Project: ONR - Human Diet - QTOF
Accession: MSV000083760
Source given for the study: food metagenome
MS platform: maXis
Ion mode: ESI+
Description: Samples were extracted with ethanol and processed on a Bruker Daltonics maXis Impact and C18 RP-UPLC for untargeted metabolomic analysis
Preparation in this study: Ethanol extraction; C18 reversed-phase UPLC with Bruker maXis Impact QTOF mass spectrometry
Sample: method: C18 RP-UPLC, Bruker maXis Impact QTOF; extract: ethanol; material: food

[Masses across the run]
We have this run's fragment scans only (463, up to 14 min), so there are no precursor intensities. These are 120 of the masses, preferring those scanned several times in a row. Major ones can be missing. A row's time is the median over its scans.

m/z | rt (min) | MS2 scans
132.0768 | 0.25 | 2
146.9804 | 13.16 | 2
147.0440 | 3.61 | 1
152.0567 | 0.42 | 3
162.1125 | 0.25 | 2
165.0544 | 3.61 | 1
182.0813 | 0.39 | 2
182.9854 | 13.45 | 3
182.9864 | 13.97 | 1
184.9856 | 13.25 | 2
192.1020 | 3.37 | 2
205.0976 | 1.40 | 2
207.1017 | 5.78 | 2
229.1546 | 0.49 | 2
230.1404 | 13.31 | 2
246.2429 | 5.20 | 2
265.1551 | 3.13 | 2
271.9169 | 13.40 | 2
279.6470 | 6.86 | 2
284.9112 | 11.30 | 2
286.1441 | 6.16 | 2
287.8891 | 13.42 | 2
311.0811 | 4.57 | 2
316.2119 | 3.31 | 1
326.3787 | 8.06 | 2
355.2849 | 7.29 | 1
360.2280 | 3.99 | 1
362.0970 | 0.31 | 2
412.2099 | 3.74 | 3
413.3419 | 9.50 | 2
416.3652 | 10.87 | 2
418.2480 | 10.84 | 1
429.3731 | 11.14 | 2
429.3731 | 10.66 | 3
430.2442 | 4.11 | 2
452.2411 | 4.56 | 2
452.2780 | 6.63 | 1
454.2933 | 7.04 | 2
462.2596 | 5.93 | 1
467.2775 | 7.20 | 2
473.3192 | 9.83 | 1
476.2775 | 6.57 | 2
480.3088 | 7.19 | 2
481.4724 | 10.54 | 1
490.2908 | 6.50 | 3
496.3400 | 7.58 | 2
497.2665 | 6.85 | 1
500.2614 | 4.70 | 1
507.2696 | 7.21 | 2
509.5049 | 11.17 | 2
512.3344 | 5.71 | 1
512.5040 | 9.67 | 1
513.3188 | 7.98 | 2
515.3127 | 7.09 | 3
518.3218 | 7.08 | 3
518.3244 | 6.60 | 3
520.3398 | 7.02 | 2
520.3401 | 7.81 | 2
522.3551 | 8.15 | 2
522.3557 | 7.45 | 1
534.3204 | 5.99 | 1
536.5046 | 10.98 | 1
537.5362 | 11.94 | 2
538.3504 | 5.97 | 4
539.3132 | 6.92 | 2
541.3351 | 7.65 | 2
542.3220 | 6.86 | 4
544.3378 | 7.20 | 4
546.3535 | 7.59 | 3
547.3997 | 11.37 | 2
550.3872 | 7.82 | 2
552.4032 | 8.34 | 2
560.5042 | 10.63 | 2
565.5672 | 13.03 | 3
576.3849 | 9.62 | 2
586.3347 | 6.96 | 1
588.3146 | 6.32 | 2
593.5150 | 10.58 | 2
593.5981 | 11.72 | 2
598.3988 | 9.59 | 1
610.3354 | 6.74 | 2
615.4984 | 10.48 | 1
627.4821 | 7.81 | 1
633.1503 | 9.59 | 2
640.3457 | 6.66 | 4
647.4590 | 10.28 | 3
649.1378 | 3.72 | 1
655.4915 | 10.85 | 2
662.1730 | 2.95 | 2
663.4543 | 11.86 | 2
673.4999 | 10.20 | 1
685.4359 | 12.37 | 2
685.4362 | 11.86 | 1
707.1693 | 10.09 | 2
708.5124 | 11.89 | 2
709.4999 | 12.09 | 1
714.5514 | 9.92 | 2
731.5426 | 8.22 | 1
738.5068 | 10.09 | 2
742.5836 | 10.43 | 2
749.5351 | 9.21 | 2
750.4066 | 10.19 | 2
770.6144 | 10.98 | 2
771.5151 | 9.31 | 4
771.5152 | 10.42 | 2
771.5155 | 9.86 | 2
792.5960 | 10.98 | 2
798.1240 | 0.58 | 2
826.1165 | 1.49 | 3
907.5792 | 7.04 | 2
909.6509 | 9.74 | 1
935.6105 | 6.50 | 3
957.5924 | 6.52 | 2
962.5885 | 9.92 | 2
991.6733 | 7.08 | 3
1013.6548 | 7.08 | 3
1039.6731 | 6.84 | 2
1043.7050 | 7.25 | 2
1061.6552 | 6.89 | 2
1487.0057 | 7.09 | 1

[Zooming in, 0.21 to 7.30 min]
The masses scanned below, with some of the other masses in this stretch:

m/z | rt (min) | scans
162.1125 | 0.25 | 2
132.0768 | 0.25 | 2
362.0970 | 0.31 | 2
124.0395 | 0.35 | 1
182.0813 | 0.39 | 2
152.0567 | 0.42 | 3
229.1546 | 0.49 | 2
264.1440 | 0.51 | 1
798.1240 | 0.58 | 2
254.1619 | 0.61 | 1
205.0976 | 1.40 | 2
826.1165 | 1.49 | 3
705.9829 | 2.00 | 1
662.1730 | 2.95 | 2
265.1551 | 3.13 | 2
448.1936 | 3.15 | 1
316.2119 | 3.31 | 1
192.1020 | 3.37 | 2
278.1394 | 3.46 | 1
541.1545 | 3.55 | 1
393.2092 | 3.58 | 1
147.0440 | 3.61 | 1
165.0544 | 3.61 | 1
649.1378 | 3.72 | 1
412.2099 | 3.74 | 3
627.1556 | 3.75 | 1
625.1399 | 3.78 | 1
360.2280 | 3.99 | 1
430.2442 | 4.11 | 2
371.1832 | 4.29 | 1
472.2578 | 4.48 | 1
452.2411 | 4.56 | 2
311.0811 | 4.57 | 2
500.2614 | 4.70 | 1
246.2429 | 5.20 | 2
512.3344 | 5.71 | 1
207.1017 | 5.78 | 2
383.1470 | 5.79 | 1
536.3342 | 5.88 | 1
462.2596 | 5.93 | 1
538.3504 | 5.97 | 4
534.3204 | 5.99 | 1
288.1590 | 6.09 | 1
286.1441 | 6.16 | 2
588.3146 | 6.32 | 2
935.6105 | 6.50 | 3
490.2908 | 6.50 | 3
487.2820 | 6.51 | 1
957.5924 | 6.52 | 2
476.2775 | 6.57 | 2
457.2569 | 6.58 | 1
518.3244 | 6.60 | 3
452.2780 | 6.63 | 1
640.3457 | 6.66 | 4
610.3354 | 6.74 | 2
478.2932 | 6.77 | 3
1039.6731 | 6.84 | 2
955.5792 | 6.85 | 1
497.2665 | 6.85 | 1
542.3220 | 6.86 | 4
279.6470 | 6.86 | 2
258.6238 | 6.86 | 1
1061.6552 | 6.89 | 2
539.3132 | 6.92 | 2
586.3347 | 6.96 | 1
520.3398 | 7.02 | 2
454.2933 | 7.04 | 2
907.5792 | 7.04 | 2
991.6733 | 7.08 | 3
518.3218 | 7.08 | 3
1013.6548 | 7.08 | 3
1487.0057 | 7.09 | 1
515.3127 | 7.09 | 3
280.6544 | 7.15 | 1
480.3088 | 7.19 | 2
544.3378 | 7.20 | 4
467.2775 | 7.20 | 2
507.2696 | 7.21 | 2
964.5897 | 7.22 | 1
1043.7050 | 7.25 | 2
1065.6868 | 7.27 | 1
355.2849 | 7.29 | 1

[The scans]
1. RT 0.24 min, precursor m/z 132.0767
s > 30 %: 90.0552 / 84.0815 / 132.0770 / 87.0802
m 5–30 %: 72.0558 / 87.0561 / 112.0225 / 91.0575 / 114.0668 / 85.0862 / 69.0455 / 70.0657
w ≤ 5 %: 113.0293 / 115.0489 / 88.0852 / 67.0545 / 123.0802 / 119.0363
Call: Likely Creatine, CN(CC(=O)O)C(=N)N (C4H9N3O2, [M+H]+). Class: Carboxylic acids and derivatives.
Peak formulas, by exact mass:
- 69.0455: C3H5N2+ loss of CH5NO2
- 87.0561: C3H7N2O+ loss of CH3NO
- 90.0552: C3H8NO2+ loss of CH2N2
- 114.0668: C4H8N3O+ loss of H2O
- 132.0770: C4H10N3O2+ precursor
Candidates for C4H9N3O2 [M+H]+, with the chance of each:
- Creatine, CN(CC(=O)O)C(=N)N (0.78)
- none of these (0.22)

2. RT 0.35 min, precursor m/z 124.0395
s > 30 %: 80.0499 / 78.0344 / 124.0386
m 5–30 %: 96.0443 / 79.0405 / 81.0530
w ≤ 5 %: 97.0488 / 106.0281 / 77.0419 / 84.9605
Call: Likely nicotinic acid, O=C(O)c1cccnc1 (C6H5NO2, [M+H]+). Class: Pyridines and derivatives.
Peak formulas, by exact mass:
- 78.0344: C5H4N+ loss of CH2O2
- 80.0499: C5H6N+ loss of CO2
- 96.0443: C5H6NO+ loss of CO
- 124.0386: C6H6NO2+ precursor
Candidates for C6H5NO2 [M+H]+, with the chance of each:
- nicotinic acid, O=C(O)c1cccnc1 (0.89)
- none of these (0.11)

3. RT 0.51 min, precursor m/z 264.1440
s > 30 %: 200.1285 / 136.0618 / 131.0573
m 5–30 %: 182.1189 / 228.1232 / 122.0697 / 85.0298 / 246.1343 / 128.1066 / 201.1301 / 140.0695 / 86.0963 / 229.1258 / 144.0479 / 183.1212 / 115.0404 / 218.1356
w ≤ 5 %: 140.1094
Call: Ion C11H22NO6+, likely [M+H]+ of C11H21NO6; structure open. Class: Carboxylic acids and derivatives. This scan alone may not settle the call.
Peak formulas, by exact mass:
- 86.0963: C5H12N+
- 128.1066: C7H14NO+
- 136.0618: C4H10NO4+
- 182.1189: C10H16NO2+
- 200.1285: C10H18NO3+ loss of CH2O2 + H2O
- 228.1232: C11H18NO4+ loss of 2 H2O
- 246.1343: C11H20NO5+ loss of H2O
Candidates for C11H21NO6 [M+H]+, with the chance of each:
- CC(C)CC(NCC(=O)C(O)C(O)CO)C(=O)O (0.17)
- CC(C)CC(NCC1(O)OCC(O)C1O)C(=O)O (in silico) (0.15)
- none of these (0.68)

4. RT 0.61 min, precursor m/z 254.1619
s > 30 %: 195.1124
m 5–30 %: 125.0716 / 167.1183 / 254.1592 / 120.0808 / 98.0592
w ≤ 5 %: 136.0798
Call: Tentatively Verpacamide A, NC(N)=NCCCC1NC(=O)C2CCCN2C1=O or a related isomer (C11H19N5O2, [M+H]+). Class: Carboxylic acids and derivatives.
Peak formulas, by exact mass:
- 120.0808: C8H10N+
- 125.0716: C6H9N2O+
- 167.1183: C9H15N2O+ loss of C2H5N3O
- 254.1592: C11H20N5O2+ precursor

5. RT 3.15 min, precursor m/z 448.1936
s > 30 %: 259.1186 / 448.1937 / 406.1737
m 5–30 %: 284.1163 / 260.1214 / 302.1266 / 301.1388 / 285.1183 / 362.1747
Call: [M+H]+ of C19H25N7O6; best candidate, uncertain: NC1=NC2NCC(CNc3ccc(C(=O)NC(CCC(=O)O)C(=O)O)cc3)NC2C(=O)N1.
Peak formulas, by exact mass:
- 259.1186: C12H19O6+
- 284.1163: C16H16N2O3+•
- 301.1388: C11H19N5O5+•
- 302.1266: C14H16N5O3+
- 406.1737: C18H24N5O6+ loss of CH2N2
- 448.1937: C19H26N7O6+ precursor
Candidates for C19H25N7O6 [M+H]+, with the chance of each:
- NC1=NC2NCC(CNc3ccc(C(=O)NC(CCC(=O)O)C(=O)O)cc3)NC2C(=O)N1 (0.57)
- none of these (0.43)

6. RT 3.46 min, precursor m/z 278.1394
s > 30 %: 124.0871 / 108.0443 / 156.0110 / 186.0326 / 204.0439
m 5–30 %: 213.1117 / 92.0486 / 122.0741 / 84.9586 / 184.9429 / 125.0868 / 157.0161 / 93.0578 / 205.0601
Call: Small ions: 124.0871 C6H10N3+, 108.0443 C6H6NO+. Formula: undetermined. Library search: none.

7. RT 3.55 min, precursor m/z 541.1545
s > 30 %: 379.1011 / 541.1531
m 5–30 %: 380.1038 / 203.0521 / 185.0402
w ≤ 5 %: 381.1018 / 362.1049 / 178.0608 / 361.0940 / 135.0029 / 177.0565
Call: Ion C22H30NaO14+, likely [M+Na]+ of C22H30O14; structure open. Class: Cinnamic acids and derivatives.
Peak formulas, by exact mass:
- 379.1011: C16H20NaO9+
- 381.1018: C12H22NaO12+
- 541.1531: C22H30NaO14+ precursor
Candidates for C22H30O14 [M+Na]+, with the chance of each:
- Arillatose B, COc1cc(C=CC(=O)OCC2OC(OC3(CO)OC(CO)C(O)C3O)C(O)C(O)C2O)ccc1O (0.17)
- COc1cc(C=CC(=O)OCC2OC(CO)(OC3OC(CO)C(O)C(O)C3O)C(O)C2O)ccc1O (0.06)
- Sibiricose A5, COc1cc(C=CC(=O)OC2C(O)C(CO)OC2(CO)OC2OC(CO)C(O)C(O)C2O)ccc1O (0.05)
- none of these (0.72)

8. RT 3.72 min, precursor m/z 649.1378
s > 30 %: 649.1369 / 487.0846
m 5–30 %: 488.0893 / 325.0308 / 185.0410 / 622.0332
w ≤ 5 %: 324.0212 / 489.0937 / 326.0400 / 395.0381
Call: Tentatively q-Gal-glu, O=c1c(OC2OC(CO)C(O)C(O)C2O)c(-c2ccc(O)c(O)c2)oc2cc(OC3OC(CO)C(O)C(O)C3O)cc(O)c12 or a related isomer (C27H30O17, [M+Na]+).
Peak formulas, by exact mass:
- 487.0846: C21H20NaO12+
- 649.1369: C27H30NaO17+ precursor

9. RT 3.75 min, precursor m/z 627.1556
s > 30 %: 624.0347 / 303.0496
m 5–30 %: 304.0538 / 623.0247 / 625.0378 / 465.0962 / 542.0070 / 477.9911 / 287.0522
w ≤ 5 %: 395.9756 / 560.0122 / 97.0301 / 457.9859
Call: Elutes with scan 8, and together they fit one molecule, C27H30O17, as [M+Na]+ there and [M+H]+ here. The ion is then C27H31O17+.

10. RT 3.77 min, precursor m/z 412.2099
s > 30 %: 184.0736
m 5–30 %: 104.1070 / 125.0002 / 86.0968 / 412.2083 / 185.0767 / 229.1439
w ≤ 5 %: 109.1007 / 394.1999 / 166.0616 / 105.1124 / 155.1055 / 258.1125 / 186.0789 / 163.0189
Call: A weak lead: LPC 9:1;O, C17H34NO8P, [M+H]+.
Peak formulas, by exact mass:
- 86.0968: C5H12N+
- 104.1070: C5H14NO+
- 109.1007: C8H13+
- 125.0002: C2H6O4P+
- 184.0736: C5H15NO4P+
- 229.1439: C12H21O4+
- 412.2083: C17H35NO8P+ precursor

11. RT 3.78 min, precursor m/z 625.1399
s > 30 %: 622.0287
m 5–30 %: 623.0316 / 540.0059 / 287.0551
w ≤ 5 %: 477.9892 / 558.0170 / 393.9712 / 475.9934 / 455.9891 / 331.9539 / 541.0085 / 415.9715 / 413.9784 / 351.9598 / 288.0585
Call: Best ion formula, uncertain: C27H29O17+. This scan alone may not settle the call. Some main peaks are unassigned, so the spectrum may be mixed.

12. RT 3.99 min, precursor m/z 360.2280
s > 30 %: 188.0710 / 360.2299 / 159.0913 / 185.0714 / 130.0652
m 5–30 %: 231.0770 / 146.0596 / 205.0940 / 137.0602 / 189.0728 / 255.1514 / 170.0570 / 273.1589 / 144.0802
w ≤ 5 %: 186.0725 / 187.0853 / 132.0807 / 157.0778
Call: Small ions: 137.0602 C8H9O2+, 130.0652 C9H8N+. Formula: undetermined. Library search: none.

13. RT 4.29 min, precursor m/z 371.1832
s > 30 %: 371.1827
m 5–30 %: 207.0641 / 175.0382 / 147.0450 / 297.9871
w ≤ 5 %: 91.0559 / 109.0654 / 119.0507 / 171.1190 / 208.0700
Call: Small ions: 109.0654 C7H9O+. Formula: undetermined. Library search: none.

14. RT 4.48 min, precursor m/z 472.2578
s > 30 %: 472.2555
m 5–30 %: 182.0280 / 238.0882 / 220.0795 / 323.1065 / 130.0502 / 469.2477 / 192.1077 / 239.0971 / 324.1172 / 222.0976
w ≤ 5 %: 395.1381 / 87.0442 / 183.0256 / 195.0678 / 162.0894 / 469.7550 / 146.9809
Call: Small ions: 130.0502 C5H8NO3+, 87.0442 C4H7O2+. Formula: undetermined. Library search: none.

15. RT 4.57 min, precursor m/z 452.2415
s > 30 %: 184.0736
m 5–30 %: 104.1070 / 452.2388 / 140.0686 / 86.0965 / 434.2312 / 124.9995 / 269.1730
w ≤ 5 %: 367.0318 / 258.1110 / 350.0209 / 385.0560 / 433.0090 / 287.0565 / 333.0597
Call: A weak lead: LPC 12:2;O, C20H38NO8P, [M+H]+.
Peak formulas, by exact mass:
- 86.0965: C5H12N+
- 104.1070: C5H14NO+
- 124.9995: C2H6O4P+
- 184.0736: C5H15NO4P+
- 258.1110: C8H21NO6P+
- 434.2312: C20H37NO7P+ loss of H2O
- 452.2388: C20H39NO8P+ precursor

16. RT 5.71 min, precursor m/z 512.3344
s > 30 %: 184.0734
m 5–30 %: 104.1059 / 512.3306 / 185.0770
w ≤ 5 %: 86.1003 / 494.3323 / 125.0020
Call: A weak lead: LPC 16:0;O, C24H50NO8P, [M+H]+. This scan alone may not settle the call.
Peak formulas, by exact mass:
- 184.0734: C5H15NO4P+
- 512.3306: C24H51NO8P+ precursor

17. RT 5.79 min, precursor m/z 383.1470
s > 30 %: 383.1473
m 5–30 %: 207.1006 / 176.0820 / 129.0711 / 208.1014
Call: Best ion formula, uncertain: C20H24NaO6+.
Peak formulas, by exact mass:
- 129.0711: C10H9+
- 207.1006: C10H16NaO3+
- 383.1473: C20H24NaO6+ precursor

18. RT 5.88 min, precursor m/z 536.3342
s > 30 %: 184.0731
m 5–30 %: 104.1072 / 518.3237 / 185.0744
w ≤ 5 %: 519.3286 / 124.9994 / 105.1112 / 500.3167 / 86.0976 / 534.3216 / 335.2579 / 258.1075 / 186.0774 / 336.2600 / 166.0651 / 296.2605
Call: Ion C26H51NO8P+, likely [M+H]+ of C26H50NO8P; structure open. Class: Glycerophospholipids.
Peak formulas, by exact mass:
- 104.1072: C5H14NO+
- 184.0731: C5H15NO4P+

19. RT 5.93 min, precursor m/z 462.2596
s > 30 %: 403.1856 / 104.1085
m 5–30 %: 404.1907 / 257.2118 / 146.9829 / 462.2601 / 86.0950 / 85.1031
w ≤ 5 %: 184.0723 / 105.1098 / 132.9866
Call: Likely the lipid LPC 12:0 (C20H42NO7P, [M+Na]+). This ion alone may not settle the call.
Peak formulas, by exact mass:
- 146.9829: C2H5NaO4P+
- 257.2118: C15H29O3+
- 403.1856: C17H33NaO7P+ loss of C3H9N
- 462.2601: C20H42NNaO7P+ precursor

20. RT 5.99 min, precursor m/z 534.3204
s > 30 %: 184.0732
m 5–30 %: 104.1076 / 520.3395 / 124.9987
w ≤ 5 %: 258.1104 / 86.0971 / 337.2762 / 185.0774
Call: Best ion formula, uncertain: C26H49NO8P+. Class: Glycerophospholipids.
Peak formulas, by exact mass:
- 86.0971: C5H12N+
- 104.1076: C5H14NO+
- 184.0732: C5H15NO4P+
- 258.1104: C8H21NO6P+

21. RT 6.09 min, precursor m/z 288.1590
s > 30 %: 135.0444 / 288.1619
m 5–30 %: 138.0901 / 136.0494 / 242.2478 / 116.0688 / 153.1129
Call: Ranked ion formulas (unconfirmed): C17H22NO3+ 0.09. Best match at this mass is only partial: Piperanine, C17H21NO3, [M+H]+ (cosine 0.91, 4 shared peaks).

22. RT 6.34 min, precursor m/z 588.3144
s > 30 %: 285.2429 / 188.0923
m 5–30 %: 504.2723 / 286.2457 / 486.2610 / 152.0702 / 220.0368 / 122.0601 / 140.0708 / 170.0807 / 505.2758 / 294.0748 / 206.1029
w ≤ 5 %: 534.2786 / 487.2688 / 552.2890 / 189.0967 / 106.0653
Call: Ion C25H51NO12P+, likely [M+H]+ of C25H50NO12P; structure open. Class: Glycerophospholipids.
Peak formulas, by exact mass:
- 122.0601: C7H8NO+
- 140.0708: C7H10NO2+
- 152.0702: C8H10NO2+
- 170.0807: C8H12NO3+
- 188.0923: C8H14NO4+
- 206.1029: C8H16NO5+
- 220.0368: C7H11NO5P+
- 285.2429: C17H33O3+
- 294.0748: C10H17NO7P+
- 504.2723: C24H43NO8P+

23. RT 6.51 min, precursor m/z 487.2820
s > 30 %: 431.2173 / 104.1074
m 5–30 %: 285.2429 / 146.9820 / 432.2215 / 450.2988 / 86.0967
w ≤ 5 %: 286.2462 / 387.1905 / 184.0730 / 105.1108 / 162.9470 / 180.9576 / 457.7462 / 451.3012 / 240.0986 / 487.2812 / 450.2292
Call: Small ions: 104.1074 C5H14NO+, 86.0967 C5H12N+. Formula: undetermined. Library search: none.

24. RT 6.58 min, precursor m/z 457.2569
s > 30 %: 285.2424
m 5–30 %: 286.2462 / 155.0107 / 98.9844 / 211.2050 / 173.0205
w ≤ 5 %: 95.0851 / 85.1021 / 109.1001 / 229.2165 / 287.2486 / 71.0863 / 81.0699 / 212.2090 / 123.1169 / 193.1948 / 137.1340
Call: A weak lead: LPG 14:0, C20H41O9P, [M+H]+.
Peak formulas, by exact mass:
- 98.9844: H4O4P+
- 155.0107: C3H8O5P+
- 173.0205: C3H10O6P+
- 285.2424: C17H33O3+

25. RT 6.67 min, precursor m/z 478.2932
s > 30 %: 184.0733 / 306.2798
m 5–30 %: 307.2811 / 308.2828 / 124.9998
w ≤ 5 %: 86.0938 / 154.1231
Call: Tentatively GP-NAE 18:2, CCCCCC=CCC=CCCCCCCCC(=O)NCCOP(=O)(O)OCC(O)CO or a related isomer (C23H44NO7P, [M+H]+).
Peak formulas, by exact mass:
- 124.9998: C2H6O4P+
- 184.0733: C5H15NO4P+
- 306.2798: C20H36NO+

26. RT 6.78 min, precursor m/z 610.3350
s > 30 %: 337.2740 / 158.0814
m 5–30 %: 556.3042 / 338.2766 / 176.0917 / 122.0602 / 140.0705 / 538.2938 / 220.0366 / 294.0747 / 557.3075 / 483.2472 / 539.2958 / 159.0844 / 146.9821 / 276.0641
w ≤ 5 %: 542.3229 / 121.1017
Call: Best ion formula, uncertain: C28H53NO11P+.
Peak formulas, by exact mass:
- 122.0602: C7H8NO+
- 140.0705: C7H10NO2+
- 158.0814: C7H12NO3+
- 176.0917: C7H14NO4+
- 220.0366: C7H11NO5P+
- 276.0641: C10H15NO6P+
- 294.0747: C10H17NO7P+
- 337.2740: C21H37O3+
- 538.2938: C28H45NO7P+
- 556.3042: C28H47NO8P+ loss of 3 H2O

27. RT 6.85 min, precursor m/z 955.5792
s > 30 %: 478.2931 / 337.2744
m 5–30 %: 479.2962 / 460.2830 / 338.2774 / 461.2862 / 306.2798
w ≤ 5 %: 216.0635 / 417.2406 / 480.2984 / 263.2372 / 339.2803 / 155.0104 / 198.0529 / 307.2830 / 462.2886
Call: Appears at about the same time as scan 25, and together they fit one molecule, C23H44NO7P, as [M+H]+ there and [2M+H]+ here. So this ion is probably C46H89N2O14P2+.
Peak formulas, by exact mass:
- 216.0635: C5H15NO6P+
- 306.2798: C20H36NO+
- 337.2744: C21H37O3+
- 460.2830: C23H43NO6P+
- 478.2931: C23H45NO7P+

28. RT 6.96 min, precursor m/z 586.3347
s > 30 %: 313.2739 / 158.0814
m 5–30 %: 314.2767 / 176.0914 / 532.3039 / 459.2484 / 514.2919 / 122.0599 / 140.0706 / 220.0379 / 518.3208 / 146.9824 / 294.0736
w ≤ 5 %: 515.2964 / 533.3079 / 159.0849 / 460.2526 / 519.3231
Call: Ion C26H53NO11P+, likely [M+H]+ of C26H52NO11P; structure open. Class: Glycerophospholipids.
Peak formulas, by exact mass:
- 122.0599: C7H8NO+
- 140.0706: C7H10NO2+
- 158.0814: C7H12NO3+
- 176.0914: C7H14NO4+
- 220.0379: C7H11NO5P+
- 294.0736: C10H17NO7P+
- 313.2739: C19H37O3+
- 532.3039: C26H47NO8P+ loss of 3 H2O

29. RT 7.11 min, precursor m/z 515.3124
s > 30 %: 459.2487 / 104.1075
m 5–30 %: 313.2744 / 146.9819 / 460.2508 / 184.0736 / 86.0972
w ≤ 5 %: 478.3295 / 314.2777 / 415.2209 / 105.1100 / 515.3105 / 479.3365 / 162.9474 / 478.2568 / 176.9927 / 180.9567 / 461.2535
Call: Small ions: 104.1075 C5H14NO+, 86.0972 C5H12N+. Ranked ion formulas (unconfirmed): C29H43N2O6+ 0.30. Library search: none.

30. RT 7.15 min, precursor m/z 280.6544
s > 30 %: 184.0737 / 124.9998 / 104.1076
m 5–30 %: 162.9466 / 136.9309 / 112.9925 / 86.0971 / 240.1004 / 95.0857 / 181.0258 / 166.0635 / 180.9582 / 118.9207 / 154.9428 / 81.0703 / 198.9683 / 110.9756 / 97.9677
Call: Likely inorganic or metal-containing ion. This scan alone may not settle the call.

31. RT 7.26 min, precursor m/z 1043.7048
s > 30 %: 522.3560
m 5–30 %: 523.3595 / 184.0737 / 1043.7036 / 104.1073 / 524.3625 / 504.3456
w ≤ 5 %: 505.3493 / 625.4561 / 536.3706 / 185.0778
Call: The ion is C52H105N2O14P2+. Some main peaks are unassigned, so the spectrum may be mixed.

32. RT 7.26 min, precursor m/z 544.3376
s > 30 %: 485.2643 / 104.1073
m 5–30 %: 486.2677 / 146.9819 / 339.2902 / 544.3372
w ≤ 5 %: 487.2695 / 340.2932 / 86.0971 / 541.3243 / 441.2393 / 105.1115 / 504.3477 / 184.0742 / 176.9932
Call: Level 3: C26H52NO7P | [M+Na]+ | LPC 18:1 or isomer.
Peak formulas, by exact mass:
- 86.0971: C5H12N+
- 104.1073: C5H14NO+
- 146.9819: C2H5NaO4P+
- 339.2902: C21H39O3+
- 441.2393: C21H39NaO6P+
- 485.2643: C23H43NaO7P+ loss of C3H9N
- 544.3372: C26H52NNaO7P+ precursor

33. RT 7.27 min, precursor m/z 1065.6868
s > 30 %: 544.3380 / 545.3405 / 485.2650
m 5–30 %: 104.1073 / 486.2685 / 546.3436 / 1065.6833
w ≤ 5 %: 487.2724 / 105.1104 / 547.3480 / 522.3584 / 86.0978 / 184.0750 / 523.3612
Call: Comes out with scan 32, and together they fit one molecule, C26H52NO7P, as [M+Na]+ there and [2M+Na]+ here. The ion is then C52H104N2NaO14P2+.

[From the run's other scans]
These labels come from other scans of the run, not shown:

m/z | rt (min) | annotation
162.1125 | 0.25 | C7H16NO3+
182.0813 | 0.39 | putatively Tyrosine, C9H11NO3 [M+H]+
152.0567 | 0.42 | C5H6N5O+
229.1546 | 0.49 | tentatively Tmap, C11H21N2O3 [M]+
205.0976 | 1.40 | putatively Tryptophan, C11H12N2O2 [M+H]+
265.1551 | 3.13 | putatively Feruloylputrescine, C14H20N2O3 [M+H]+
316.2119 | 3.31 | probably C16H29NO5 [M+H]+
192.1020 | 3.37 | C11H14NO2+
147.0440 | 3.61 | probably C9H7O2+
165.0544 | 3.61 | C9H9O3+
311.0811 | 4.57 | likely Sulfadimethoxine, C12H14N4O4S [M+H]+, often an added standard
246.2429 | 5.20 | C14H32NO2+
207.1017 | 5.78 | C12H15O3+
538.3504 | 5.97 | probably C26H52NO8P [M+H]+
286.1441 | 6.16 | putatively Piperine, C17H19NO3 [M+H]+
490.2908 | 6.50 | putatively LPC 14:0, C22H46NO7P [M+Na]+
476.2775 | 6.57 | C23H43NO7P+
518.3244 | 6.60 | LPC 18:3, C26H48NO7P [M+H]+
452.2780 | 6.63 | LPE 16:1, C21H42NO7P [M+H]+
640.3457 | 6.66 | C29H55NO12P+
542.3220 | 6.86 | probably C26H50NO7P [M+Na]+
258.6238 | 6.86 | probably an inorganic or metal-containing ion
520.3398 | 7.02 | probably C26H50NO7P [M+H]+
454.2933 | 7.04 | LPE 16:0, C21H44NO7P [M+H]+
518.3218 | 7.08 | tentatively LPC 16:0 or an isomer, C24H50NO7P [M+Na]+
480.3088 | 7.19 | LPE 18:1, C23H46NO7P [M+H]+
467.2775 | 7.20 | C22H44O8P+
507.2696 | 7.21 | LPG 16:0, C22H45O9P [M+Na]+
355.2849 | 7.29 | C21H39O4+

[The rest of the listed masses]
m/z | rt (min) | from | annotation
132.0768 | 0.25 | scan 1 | likely Creatine, C4H9N3O2 [M+H]+
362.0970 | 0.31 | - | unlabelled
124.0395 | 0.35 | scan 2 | likely nicotinic acid, C6H5NO2 [M+H]+
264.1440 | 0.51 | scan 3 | probably C11H21NO6 [M+H]+
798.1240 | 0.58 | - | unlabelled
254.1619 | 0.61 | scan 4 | tentatively Verpacamide A or an isomer, C11H19N5O2 [M+H]+
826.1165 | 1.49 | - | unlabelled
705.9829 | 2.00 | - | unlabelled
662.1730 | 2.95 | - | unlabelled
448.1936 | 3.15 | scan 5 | tentatively NC1=NC2NCC(CNc3ccc(C(=O)NC(CCC(=O)O)C(=O)O)cc3)NC2C(=O)N1, C19H25N7O6 [M+H]+
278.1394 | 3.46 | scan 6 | unlabelled
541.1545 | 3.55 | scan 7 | probably C22H30O14 [M+Na]+
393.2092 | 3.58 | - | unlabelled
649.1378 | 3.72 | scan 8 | tentatively q-Gal-glu or an isomer, C27H30O17 [M+Na]+
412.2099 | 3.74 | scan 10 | tentatively LPC 9:1;O, C17H34NO8P [M+H]+
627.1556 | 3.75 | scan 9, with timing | probably [M+H]+ of the molecule that gives 649.1378 (tentatively q-Gal-glu or an isomer)
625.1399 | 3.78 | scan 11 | tentatively C27H29O17+ (the spectrum may be mixed)
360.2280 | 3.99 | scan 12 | unlabelled
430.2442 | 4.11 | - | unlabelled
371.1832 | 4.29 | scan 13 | unlabelled
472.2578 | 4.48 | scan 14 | unlabelled
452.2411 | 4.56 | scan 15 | tentatively LPC 12:2;O, C20H38NO8P [M+H]+
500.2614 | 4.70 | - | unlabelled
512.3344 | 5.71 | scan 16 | tentatively LPC 16:0;O, C24H50NO8P [M+H]+
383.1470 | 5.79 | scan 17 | tentatively C20H24NaO6+
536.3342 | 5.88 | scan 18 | probably C26H50NO8P [M+H]+
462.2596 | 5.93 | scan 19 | likely LPC 12:0, C20H42NO7P [M+Na]+, often an added standard
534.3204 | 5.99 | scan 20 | tentatively C26H49NO8P+
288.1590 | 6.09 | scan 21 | unlabelled
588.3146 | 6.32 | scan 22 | probably C25H50NO12P [M+H]+
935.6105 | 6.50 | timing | probably [2M+H]+ of the molecule that gives 490.2908 (putatively LPC 14:0)
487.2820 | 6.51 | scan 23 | unlabelled
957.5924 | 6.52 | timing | probably [2M+Na]+ of the molecule that gives 490.2908 (putatively LPC 14:0)
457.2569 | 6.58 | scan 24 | tentatively LPG 14:0, C20H41O9P [M+H]+
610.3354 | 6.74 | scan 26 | tentatively C28H53NO11P+
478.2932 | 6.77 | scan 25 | tentatively GP-NAE 18:2 or an isomer, C23H44NO7P [M+H]+
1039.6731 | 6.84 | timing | probably [2M+H]+ of the molecule that gives 542.3220 (C26H50NO7P)
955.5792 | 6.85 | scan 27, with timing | probably [2M+H]+ of the molecule that gives 478.2932 (tentatively GP-NAE 18:2 or an isomer)
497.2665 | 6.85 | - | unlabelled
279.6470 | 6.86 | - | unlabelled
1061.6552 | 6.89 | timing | probably [2M+Na]+ of the molecule that gives 542.3220 (C26H50NO7P)
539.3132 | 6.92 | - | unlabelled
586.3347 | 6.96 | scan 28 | probably C26H52NO11P [M+H]+
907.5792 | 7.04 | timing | probably [2M+H]+ of the molecule that gives 454.2933 (LPE 16:0)
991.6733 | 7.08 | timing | probably [2M+H]+ of the molecule that gives 518.3218 (tentatively LPC 16:0 or an isomer)
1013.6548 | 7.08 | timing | probably [2M+Na]+ of the molecule that gives 518.3218 (tentatively LPC 16:0 or an isomer)
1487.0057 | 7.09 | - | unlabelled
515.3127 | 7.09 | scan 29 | unlabelled
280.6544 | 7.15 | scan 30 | probably an inorganic or metal-containing ion
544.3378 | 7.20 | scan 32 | tentatively LPC 18:1 or an isomer, C26H52NO7P [M+Na]+
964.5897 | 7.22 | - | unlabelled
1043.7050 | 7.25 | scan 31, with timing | probably [2M+H]+ of the molecule that gives 544.3378 (tentatively LPC 18:1 or an isomer)
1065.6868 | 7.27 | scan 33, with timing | probably [2M+Na]+ of the molecule that gives 544.3378 (tentatively LPC 18:1 or an isomer)

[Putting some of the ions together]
- At 3.72 min, 2 masses probably come from one molecule, tentatively q-Gal-glu or an isomer (C27H30O17): 649.1378 [M+Na]+ and 627.1556 [M+H]+.
- At 6.50 min, 3 masses probably come from one molecule, putatively LPC 14:0 (C22H46NO7P): 490.2908 [M+Na]+, 935.6105 [2M+H]+ and 957.5924 [2M+Na]+.
- At 6.77 min, 2 masses probably come from one molecule, tentatively GP-NAE 18:2 or an isomer (C23H44NO7P): 478.2932 [M+H]+ and 955.5792 [2M+H]+.
- At 6.86 min, 3 masses probably come from one molecule, C26H50NO7P: 542.3220 [M+Na]+, 1039.6731 [2M+H]+ and 1061.6552 [2M+Na]+.
- At 7.04 min, 2 masses probably come from one molecule, LPE 16:0 (C21H44NO7P): 454.2933 [M+H]+ and 907.5792 [2M+H]+.
- At 7.08 min, 3 masses probably come from one molecule, tentatively LPC 16:0 or an isomer (C24H50NO7P): 518.3218 [M+Na]+, 991.6733 [2M+H]+ and 1013.6548 [2M+Na]+.
- At 7.20 min, 3 masses probably come from one molecule, tentatively LPC 18:1 or an isomer (C26H52NO7P): 544.3378 [M+Na]+, 1043.7050 [2M+H]+ and 1065.6868 [2M+Na]+.